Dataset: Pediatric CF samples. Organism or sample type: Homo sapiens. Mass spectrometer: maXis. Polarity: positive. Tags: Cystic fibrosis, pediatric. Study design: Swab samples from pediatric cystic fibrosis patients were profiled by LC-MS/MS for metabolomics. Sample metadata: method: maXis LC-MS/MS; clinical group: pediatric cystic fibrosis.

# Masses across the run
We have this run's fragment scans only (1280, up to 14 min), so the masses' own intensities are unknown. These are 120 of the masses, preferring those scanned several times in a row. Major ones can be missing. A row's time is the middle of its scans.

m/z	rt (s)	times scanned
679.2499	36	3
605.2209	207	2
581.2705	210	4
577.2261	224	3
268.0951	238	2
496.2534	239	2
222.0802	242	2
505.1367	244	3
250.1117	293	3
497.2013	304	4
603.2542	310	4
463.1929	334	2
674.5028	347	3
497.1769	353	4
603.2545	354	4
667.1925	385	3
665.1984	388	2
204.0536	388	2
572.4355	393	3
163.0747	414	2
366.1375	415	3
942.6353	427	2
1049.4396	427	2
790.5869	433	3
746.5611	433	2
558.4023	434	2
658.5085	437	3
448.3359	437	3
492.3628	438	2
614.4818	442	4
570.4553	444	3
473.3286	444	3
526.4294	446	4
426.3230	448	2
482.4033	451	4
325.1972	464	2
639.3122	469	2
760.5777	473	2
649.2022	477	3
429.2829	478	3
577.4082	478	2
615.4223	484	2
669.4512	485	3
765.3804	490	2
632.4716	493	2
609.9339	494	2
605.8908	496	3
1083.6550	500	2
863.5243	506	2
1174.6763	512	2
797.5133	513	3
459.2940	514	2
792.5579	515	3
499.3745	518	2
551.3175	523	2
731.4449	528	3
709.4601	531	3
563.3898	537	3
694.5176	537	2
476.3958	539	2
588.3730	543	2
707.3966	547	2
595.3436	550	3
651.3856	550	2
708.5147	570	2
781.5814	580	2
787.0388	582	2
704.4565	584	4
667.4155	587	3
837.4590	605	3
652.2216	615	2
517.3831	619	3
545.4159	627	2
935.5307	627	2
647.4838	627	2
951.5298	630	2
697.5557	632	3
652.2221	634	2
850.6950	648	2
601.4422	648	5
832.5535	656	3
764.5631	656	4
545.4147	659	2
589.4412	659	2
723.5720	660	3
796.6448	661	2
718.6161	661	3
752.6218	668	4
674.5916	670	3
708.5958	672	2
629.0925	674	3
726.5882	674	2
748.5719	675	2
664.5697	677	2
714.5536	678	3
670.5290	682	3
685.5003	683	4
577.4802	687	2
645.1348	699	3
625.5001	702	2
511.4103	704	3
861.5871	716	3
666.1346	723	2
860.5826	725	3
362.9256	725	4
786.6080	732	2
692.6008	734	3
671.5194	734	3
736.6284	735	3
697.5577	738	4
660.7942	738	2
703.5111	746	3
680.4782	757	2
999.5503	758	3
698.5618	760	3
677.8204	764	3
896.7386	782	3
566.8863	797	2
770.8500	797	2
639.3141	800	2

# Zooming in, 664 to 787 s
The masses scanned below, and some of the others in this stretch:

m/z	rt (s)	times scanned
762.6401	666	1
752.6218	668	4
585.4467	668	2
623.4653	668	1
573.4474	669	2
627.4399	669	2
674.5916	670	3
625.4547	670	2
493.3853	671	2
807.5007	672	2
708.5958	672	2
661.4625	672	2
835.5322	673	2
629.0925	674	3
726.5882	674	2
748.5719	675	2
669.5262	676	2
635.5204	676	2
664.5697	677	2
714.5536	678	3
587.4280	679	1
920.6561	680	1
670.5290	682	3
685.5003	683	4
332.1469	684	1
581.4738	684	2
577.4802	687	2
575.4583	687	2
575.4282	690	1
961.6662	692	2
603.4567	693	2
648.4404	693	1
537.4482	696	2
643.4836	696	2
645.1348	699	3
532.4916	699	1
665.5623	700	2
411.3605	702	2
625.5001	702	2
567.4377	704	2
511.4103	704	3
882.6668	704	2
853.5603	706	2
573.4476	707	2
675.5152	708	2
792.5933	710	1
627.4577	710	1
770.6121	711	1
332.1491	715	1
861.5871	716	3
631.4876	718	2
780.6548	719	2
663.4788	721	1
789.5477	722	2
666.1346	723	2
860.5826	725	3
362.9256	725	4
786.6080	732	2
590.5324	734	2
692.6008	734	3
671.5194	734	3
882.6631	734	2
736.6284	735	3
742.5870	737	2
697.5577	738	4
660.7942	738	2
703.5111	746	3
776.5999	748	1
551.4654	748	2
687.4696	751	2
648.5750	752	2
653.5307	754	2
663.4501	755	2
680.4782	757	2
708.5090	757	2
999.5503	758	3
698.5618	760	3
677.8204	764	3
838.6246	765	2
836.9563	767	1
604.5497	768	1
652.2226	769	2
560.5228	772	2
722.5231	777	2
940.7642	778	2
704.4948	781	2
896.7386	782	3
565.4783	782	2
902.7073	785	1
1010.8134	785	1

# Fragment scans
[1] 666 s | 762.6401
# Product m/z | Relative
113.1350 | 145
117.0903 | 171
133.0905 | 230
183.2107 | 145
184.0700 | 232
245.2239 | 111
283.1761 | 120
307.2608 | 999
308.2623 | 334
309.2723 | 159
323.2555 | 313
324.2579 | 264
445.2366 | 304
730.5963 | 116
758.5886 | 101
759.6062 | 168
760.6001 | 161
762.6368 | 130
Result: No annotation.

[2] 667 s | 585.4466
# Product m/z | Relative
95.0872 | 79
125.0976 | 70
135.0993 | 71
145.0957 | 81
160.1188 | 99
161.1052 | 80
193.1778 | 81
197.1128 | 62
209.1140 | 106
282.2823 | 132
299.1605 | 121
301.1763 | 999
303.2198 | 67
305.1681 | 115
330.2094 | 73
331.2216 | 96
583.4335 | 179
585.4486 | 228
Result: Best ion formula, uncertain: C37H61O5+. A better scan would help confirm this. Much of the strong signal is not assigned to this ion.

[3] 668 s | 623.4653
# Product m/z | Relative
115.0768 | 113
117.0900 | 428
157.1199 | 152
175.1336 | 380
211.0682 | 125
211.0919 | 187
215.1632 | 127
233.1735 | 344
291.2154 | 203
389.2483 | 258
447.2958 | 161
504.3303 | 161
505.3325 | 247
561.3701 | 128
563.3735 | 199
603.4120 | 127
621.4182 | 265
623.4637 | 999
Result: Best ion formula, uncertain: C38H64NaO5+. Another ion of the same compound would help confirm this.

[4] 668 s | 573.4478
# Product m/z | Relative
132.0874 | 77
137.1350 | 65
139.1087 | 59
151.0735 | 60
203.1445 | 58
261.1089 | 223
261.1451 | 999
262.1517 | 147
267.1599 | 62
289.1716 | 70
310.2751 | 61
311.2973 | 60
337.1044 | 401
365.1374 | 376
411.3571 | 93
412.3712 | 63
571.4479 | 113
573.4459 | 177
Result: Ion formula C36H61O5+; adduct and structure open. A better scan would help confirm this. Much of the strong signal is not assigned to this ion.

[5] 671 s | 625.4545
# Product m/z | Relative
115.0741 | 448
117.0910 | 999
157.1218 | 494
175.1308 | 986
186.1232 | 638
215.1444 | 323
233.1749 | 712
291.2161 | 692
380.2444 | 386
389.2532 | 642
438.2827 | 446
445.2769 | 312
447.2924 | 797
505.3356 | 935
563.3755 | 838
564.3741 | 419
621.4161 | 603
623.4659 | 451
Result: Low-mass fragments fit 157.1218 C9H17O2+, 117.0910 C6H13O2+.

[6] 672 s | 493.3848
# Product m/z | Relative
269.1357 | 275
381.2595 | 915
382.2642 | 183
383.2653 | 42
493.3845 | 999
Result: C28H54NaO5+; most likely C28H54O5 as [M+Na]+. No structure assigned. Estimated probability 0.84.
Fragment ions:
  269.1357: C12H22NaO5+
  381.2595: C20H38NaO5+
  493.3845: precursor
Candidates for C28H54O5 [M+Na]+, with the chance of each:
  2-ethylhexyl 6-[6-(2-ethylhexoxy)-6-oxohexoxy]hexanoate, CCCCC(CC)COC(=O)CCCCCOCCCCCC(=O)OCC(CC)CCCC (21%)
  CCCCC(CC)COC(=O)CC(OCC(CC)CCCC)C(=O)OCC(CC)CCCC (in silico) (3%)
  not listed (76%)

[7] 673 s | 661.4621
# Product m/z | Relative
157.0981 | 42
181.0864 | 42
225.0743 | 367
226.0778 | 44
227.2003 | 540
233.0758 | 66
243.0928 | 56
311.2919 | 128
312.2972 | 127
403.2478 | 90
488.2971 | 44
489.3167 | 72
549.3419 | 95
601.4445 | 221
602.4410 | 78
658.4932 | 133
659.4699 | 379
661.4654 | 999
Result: Best ion formula, uncertain: C37H66NaO8+. Estimated probability 0.57.
Fragment ions:
  181.0864: C10H13O3+
  225.0743: C11H13O5+
  227.2003: C14H27O2+
  311.2919: C20H39O2+
  489.3167: C27H46NaO6+
  661.4654: precursor
Candidates for C37H66O8 [M+Na]+, with the chance of each:
  Bullatalicin, CCCCCCCCCCC(O)C1CCC(C(O)CCC(O)C2CCC(CCCCCCCC(O)CC3=CC(C)OC3=O)O2)O1 (13%)
  not listed (87%)

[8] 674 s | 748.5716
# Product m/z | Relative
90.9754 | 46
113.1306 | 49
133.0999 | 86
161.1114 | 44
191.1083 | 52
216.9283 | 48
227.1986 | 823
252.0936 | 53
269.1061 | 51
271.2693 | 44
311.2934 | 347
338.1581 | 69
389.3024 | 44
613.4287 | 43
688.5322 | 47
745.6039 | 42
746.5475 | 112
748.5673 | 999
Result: Best ion formula, uncertain: C42H79NNaO8+. Another ion of the same compound would help confirm this.

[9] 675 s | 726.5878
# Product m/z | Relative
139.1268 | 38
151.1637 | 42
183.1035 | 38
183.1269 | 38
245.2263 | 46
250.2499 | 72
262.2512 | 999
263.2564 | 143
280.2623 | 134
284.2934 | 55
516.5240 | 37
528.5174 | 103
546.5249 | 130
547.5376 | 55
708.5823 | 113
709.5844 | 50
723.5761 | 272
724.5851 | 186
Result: C42H80NO8+; most likely C42H79NO8 as [M+H]+. No structure assigned. Estimated probability 0.87. Likely class: Sphingolipids.
Fragment ions:
  245.2263: C18H29+
  262.2512: C18H32N+
  280.2623: C18H34NO+
  284.2934: C18H38NO+
  546.5249: C36H68NO2+

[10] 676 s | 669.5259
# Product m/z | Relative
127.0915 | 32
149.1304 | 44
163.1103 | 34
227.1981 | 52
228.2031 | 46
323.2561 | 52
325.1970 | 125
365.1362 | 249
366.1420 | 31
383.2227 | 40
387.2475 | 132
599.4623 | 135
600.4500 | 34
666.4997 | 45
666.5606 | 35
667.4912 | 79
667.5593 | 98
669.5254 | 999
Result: No confident match or formula.

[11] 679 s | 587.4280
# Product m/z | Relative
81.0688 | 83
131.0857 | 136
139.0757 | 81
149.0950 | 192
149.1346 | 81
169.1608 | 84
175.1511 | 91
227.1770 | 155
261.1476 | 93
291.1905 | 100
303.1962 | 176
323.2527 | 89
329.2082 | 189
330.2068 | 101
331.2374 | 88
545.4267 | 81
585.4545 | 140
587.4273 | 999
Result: Low-mass fragments fit 139.0757 C8H11O2+, 131.0857 C10H11+.

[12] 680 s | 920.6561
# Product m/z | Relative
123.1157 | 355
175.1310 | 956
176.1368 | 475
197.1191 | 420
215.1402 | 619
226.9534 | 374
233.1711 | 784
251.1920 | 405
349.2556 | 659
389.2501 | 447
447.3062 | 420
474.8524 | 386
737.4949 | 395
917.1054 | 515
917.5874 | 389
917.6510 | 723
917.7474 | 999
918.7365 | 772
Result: Best ion formula, uncertain: C49H95NO12P+.

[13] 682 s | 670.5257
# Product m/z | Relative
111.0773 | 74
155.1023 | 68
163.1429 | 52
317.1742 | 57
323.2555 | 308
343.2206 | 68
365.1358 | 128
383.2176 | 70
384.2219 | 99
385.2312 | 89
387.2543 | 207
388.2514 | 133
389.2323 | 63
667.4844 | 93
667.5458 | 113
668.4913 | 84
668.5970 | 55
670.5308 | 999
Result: Low-mass fragments fit 163.1429 C7H19N2O2+.

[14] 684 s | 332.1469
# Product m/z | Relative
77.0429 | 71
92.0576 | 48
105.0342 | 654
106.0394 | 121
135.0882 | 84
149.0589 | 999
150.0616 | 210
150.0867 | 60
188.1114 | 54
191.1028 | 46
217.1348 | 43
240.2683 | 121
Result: Ion formula C18H22NO5+; adduct and structure open. A better scan would help confirm this.

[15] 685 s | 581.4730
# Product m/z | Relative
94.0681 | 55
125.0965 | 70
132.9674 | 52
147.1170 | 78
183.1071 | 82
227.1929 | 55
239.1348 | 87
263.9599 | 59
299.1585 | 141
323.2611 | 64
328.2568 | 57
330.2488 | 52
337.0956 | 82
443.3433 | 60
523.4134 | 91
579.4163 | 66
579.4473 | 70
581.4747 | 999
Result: Ion formula C33H66NaO6+; adduct and structure open. Another ion of the same compound would help confirm this.

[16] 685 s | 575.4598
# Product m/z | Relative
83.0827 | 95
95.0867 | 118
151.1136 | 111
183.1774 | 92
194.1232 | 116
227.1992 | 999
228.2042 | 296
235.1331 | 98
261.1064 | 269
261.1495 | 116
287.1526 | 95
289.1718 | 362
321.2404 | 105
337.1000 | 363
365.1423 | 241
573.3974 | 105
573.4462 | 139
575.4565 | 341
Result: No confident match or formula.

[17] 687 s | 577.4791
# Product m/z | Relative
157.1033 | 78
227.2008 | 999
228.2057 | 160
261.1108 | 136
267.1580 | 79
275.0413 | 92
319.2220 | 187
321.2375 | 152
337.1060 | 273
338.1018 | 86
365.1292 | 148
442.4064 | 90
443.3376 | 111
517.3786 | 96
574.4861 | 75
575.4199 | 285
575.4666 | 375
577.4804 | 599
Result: Ranked ion formulas (unconfirmed): C36H65O5+, score 0.10.

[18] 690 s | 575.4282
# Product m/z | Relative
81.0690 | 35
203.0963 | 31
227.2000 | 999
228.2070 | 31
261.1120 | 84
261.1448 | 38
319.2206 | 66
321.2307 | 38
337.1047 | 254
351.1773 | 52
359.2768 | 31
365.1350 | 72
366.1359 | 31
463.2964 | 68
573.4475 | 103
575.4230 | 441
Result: Best ion formula, uncertain: C35H59O6+. Estimated probability 0.54.
Fragment ions:
  227.2000: C14H27O2+
  261.1120: C15H17O4+
  575.4230: precursor
Candidates for C35H58O6 [M+H]+, with the chance of each:
  alpha-Spinasterol glucoside, CCC(C=CC(C)C1CCC2C3=CCC4CC(OC5OC(CO)C(O)C(O)C5O)CCC4(C)C3CCC21C)C(C)C (5%)
  Stigmasterol glucoside, CCC(C=CC(C)C1CCC2C3CC=C4CC(OC5OC(CO)C(O)C(O)C5O)CCC4(C)C3CCC12C)C(C)C (4%)
  Clerosterol glucoside, C=C(C)C(CC)CCC(C)C1CCC2C3CC=C4CC(OC5OC(CO)C(O)C(O)C5O)CCC4(C)C3CCC12C (4%)
  not listed (87%)

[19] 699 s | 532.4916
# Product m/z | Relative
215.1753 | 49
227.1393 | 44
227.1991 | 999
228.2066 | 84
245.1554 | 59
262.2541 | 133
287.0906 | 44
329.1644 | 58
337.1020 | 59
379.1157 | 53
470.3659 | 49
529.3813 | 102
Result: C31H66NO5+; most likely C31H62O5 as [M+NH4]+. No structure assigned. Estimated probability 0.88. Likely class: Fatty Acyls. A better scan would help confirm this.
Fragment ions:
  227.1991: C14H27O2+
Candidates for C31H62O5 [M+NH4]+, with the chance of each:
  2-[2-(2-tridecoxyethoxy)ethoxy]ethyl dodecanoate, CCCCCCCCCCCCCOCCOCCOCCOC(=O)CCCCCCCCCCC (28%)
  not listed (72%)

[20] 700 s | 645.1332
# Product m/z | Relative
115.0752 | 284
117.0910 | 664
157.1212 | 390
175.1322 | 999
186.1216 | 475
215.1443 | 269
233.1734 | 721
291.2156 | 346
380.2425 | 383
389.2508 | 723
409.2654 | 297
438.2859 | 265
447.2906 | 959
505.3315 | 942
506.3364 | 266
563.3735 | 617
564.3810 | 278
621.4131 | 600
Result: Low-mass fragments fit 117.0910 C6H13O2+, 115.0752 C6H11O2+.

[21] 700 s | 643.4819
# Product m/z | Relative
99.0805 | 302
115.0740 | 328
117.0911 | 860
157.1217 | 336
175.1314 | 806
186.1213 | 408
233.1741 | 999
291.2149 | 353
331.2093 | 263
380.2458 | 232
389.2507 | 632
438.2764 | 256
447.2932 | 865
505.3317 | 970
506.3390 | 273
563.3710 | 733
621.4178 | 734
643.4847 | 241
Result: Low-mass fragments fit 117.0911 C6H13O2+, 99.0805 C6H11O+.

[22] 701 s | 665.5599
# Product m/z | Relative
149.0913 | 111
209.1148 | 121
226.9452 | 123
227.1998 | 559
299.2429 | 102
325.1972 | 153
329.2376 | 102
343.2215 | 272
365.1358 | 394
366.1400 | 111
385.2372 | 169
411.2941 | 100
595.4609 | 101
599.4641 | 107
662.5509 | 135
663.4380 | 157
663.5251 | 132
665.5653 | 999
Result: Best ion formula, uncertain: C41H75O6+. The selected precursor is its M+2 isotope peak.

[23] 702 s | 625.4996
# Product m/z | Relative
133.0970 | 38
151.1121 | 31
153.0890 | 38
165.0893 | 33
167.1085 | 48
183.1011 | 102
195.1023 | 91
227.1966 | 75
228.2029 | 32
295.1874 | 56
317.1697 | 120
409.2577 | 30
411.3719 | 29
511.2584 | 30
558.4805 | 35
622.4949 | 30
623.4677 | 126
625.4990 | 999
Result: Best ion formula, uncertain: C35H70NaO7+. Another ion of the same compound would help confirm this.

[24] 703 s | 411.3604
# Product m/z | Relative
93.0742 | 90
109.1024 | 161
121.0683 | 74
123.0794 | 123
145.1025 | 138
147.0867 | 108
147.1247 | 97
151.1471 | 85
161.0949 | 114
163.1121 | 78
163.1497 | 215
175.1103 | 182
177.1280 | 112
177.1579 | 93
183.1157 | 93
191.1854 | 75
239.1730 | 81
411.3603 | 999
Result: Best ion formula, uncertain: C29H47O+.

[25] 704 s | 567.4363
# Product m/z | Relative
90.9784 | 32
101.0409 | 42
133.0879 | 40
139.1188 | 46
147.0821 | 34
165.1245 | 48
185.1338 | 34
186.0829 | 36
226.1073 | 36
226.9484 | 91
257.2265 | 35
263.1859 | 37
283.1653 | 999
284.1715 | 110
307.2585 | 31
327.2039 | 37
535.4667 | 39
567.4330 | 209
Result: Best ion formula, uncertain: C37H59O4+. A better scan would help confirm this. Much of the strong signal is not assigned to this ion.

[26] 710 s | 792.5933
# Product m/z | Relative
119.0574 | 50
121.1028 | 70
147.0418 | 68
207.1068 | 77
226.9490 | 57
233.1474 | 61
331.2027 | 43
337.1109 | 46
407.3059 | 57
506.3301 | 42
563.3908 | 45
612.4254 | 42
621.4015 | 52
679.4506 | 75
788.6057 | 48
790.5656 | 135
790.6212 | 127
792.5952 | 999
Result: Best ion formula, uncertain: C44H83NNaO9+. Another ion of the same compound would help confirm this.

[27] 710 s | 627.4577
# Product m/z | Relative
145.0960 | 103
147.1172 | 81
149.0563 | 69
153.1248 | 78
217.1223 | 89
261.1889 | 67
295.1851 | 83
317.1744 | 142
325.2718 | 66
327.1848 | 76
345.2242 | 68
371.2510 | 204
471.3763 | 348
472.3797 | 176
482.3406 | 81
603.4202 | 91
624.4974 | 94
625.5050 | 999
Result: Low-mass fragments fit 147.1172 C11H15+, 145.0960 C6H13N2O2+.

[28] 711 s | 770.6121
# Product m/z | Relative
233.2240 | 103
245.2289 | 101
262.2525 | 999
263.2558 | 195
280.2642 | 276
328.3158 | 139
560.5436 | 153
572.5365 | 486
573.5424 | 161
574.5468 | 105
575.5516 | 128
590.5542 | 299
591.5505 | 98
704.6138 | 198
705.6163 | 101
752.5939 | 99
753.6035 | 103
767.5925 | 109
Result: Lipid HexCer 38:2;O3 (C44H83NO9, [M+H]+); chains and positions are not fixed.

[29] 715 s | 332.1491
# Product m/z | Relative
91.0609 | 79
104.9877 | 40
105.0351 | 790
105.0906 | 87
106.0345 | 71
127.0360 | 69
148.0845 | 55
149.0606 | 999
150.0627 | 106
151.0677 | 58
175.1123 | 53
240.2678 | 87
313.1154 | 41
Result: Ion formula C18H22NO5+; adduct and structure open. A better scan would help confirm this.

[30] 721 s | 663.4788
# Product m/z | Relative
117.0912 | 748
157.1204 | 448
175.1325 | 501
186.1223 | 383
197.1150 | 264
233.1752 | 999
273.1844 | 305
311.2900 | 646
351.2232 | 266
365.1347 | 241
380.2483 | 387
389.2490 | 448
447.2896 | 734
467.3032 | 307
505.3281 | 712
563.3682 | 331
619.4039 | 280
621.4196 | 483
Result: Low-mass fragments fit 117.0912 C6H13O2+.

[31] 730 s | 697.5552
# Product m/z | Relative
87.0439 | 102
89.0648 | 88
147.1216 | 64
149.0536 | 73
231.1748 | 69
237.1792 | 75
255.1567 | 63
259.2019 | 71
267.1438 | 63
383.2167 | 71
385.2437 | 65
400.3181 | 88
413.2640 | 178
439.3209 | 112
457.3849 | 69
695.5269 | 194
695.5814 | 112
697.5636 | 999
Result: Low-mass fragments fit 87.0439 C4H7O2+.

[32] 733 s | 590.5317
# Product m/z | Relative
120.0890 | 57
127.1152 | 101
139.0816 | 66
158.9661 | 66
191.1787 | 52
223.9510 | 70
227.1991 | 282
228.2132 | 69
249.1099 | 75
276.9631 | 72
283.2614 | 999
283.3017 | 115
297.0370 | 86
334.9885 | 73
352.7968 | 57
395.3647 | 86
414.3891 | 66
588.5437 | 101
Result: Ranked ion formulas (unconfirmed): C34H72NO6+, score 0.11.

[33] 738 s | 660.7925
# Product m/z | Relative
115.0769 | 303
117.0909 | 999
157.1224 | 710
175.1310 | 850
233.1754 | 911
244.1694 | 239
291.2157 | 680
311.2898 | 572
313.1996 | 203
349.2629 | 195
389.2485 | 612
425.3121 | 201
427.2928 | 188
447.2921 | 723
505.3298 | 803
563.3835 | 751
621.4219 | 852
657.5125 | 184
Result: Low-mass fragments fit 157.1224 C9H17O2+, 117.0909 C6H13O2+.

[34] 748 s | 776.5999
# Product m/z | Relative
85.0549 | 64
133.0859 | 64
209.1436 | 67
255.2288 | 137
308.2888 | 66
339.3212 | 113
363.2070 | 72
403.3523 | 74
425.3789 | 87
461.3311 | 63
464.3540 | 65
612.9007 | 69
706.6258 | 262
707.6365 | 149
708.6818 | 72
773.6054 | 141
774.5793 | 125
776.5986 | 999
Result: Best ion formula, uncertain: C44H83NNaO8+. Another ion of the same compound would help confirm this.

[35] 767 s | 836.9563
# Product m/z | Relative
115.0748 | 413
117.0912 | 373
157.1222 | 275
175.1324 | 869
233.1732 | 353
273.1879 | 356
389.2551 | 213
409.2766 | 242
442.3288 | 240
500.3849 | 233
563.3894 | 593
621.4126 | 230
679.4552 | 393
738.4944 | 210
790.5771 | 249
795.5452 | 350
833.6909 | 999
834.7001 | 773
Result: Low-mass fragments fit 157.1222 C9H17O2+, 117.0912 C6H13O2+.

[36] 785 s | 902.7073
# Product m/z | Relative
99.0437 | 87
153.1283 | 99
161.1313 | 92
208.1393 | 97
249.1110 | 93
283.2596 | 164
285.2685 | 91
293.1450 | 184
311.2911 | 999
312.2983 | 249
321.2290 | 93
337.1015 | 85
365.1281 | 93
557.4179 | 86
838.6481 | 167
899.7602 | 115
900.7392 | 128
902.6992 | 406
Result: Low-mass fragments fit 161.1313 C12H17+, 99.0437 C5H7O2+.

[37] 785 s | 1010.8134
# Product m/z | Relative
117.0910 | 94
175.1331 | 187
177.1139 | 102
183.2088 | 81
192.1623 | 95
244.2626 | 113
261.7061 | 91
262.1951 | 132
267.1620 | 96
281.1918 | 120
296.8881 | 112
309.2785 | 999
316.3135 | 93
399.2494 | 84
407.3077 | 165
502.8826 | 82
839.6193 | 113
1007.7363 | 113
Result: Best ion formula, uncertain: C66H108NO6+.
Fragment ions:
  117.0910: C6H13O2+
  175.1331: C9H19O3+
  244.2626: C15H34NO+
  309.2785: C20H37O2+
  839.6193: C55H83O6+

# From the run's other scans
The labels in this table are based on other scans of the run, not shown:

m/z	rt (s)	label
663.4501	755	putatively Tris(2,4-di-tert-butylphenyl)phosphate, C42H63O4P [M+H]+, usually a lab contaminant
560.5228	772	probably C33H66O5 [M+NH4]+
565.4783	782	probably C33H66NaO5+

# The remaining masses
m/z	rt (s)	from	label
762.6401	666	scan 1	not assigned
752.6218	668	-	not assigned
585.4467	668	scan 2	tentatively C37H61O5+ (the spectrum may be mixed)
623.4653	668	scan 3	tentatively C38H64NaO5+
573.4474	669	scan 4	probably C36H61O5+ (the spectrum may be mixed)
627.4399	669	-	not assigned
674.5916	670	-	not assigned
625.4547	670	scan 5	not assigned
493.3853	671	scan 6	probably C28H54O5 [M+Na]+
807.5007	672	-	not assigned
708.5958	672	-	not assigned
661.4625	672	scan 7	tentatively C37H66NaO8+
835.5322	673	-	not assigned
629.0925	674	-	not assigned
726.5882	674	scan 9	probably C42H79NO8 [M+H]+
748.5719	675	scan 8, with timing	probably [M+Na]+ of the molecule that gives 726.5882 (C42H79NO8)
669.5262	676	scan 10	not assigned
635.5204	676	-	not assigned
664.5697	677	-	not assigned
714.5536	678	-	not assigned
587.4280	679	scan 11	not assigned
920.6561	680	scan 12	tentatively C49H95NO12P+
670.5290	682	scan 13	not assigned
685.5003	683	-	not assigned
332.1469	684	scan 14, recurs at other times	probably C18H22NO5+ (perhaps background, or a peak's tail)
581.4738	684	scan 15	probably C33H66NaO6+
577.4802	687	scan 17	not assigned
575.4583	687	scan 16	not assigned
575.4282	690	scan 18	tentatively C35H59O6+
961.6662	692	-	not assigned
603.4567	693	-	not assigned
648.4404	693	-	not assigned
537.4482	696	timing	probably [M+Na]+ of the molecule that gives 532.4916 (C31H62O5)
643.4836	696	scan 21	not assigned
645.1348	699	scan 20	not assigned
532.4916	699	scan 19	probably C31H62O5 [M+NH4]+
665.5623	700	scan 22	perhaps an isotope peak of C41H75O6+
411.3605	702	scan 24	tentatively C29H47O+
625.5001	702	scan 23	tentatively C35H70NaO7+
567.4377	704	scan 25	tentatively C37H59O4+ (the spectrum may be mixed)
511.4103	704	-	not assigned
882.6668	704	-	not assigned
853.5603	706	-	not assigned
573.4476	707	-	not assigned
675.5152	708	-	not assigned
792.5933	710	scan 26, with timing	probably [M+Na]+ of the molecule that gives 770.6121 (likely HexCer 38:2;O3)
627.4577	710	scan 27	not assigned
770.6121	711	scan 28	likely HexCer 38:2;O3, C44H83NO9 [M+H]+
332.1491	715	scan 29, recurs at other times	probably C18H22NO5+ (perhaps background, or a peak's tail)
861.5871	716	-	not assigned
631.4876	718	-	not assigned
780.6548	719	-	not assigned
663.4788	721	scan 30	not assigned
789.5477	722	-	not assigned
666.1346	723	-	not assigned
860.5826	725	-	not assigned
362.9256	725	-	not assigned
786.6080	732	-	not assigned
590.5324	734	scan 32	not assigned
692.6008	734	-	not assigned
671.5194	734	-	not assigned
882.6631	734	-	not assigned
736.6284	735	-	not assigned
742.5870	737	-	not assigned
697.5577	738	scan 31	not assigned
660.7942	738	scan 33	not assigned
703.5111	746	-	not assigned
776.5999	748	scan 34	tentatively C44H83NNaO8+
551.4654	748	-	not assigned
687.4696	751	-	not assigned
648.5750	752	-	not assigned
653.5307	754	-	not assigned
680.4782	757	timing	probably [M+NH4]+ of the molecule that gives 663.4501 (putatively Tris(2,4-di-tert-butylphenyl)phosphate), usually a lab contaminant
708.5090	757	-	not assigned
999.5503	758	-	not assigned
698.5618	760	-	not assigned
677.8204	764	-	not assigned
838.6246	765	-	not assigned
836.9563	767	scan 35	not assigned
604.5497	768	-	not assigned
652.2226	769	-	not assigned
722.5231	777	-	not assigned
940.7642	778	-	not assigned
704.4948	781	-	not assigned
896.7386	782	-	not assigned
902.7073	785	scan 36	not assigned
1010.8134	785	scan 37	tentatively C66H108NO6+

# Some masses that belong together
- At 674 s, 2 masses probably come from one molecule, C42H79NO8: 726.5882 [M+H]+ and 748.5719 [M+Na]+.
- At 699 s, 2 masses probably come from one molecule, C31H62O5: 532.4916 [M+NH4]+ and 537.4482 [M+Na]+.
- At 711 s, 2 masses probably come from one molecule, likely HexCer 38:2;O3 (C44H83NO9): 770.6121 [M+H]+ and 792.5933 [M+Na]+.
- At 755 s, 2 masses probably come from one molecule, putatively Tris(2,4-di-tert-butylphenyl)phosphate (C42H63O4P), usually a lab contaminant: 663.4501 [M+H]+ and 680.4782 [M+NH4]+.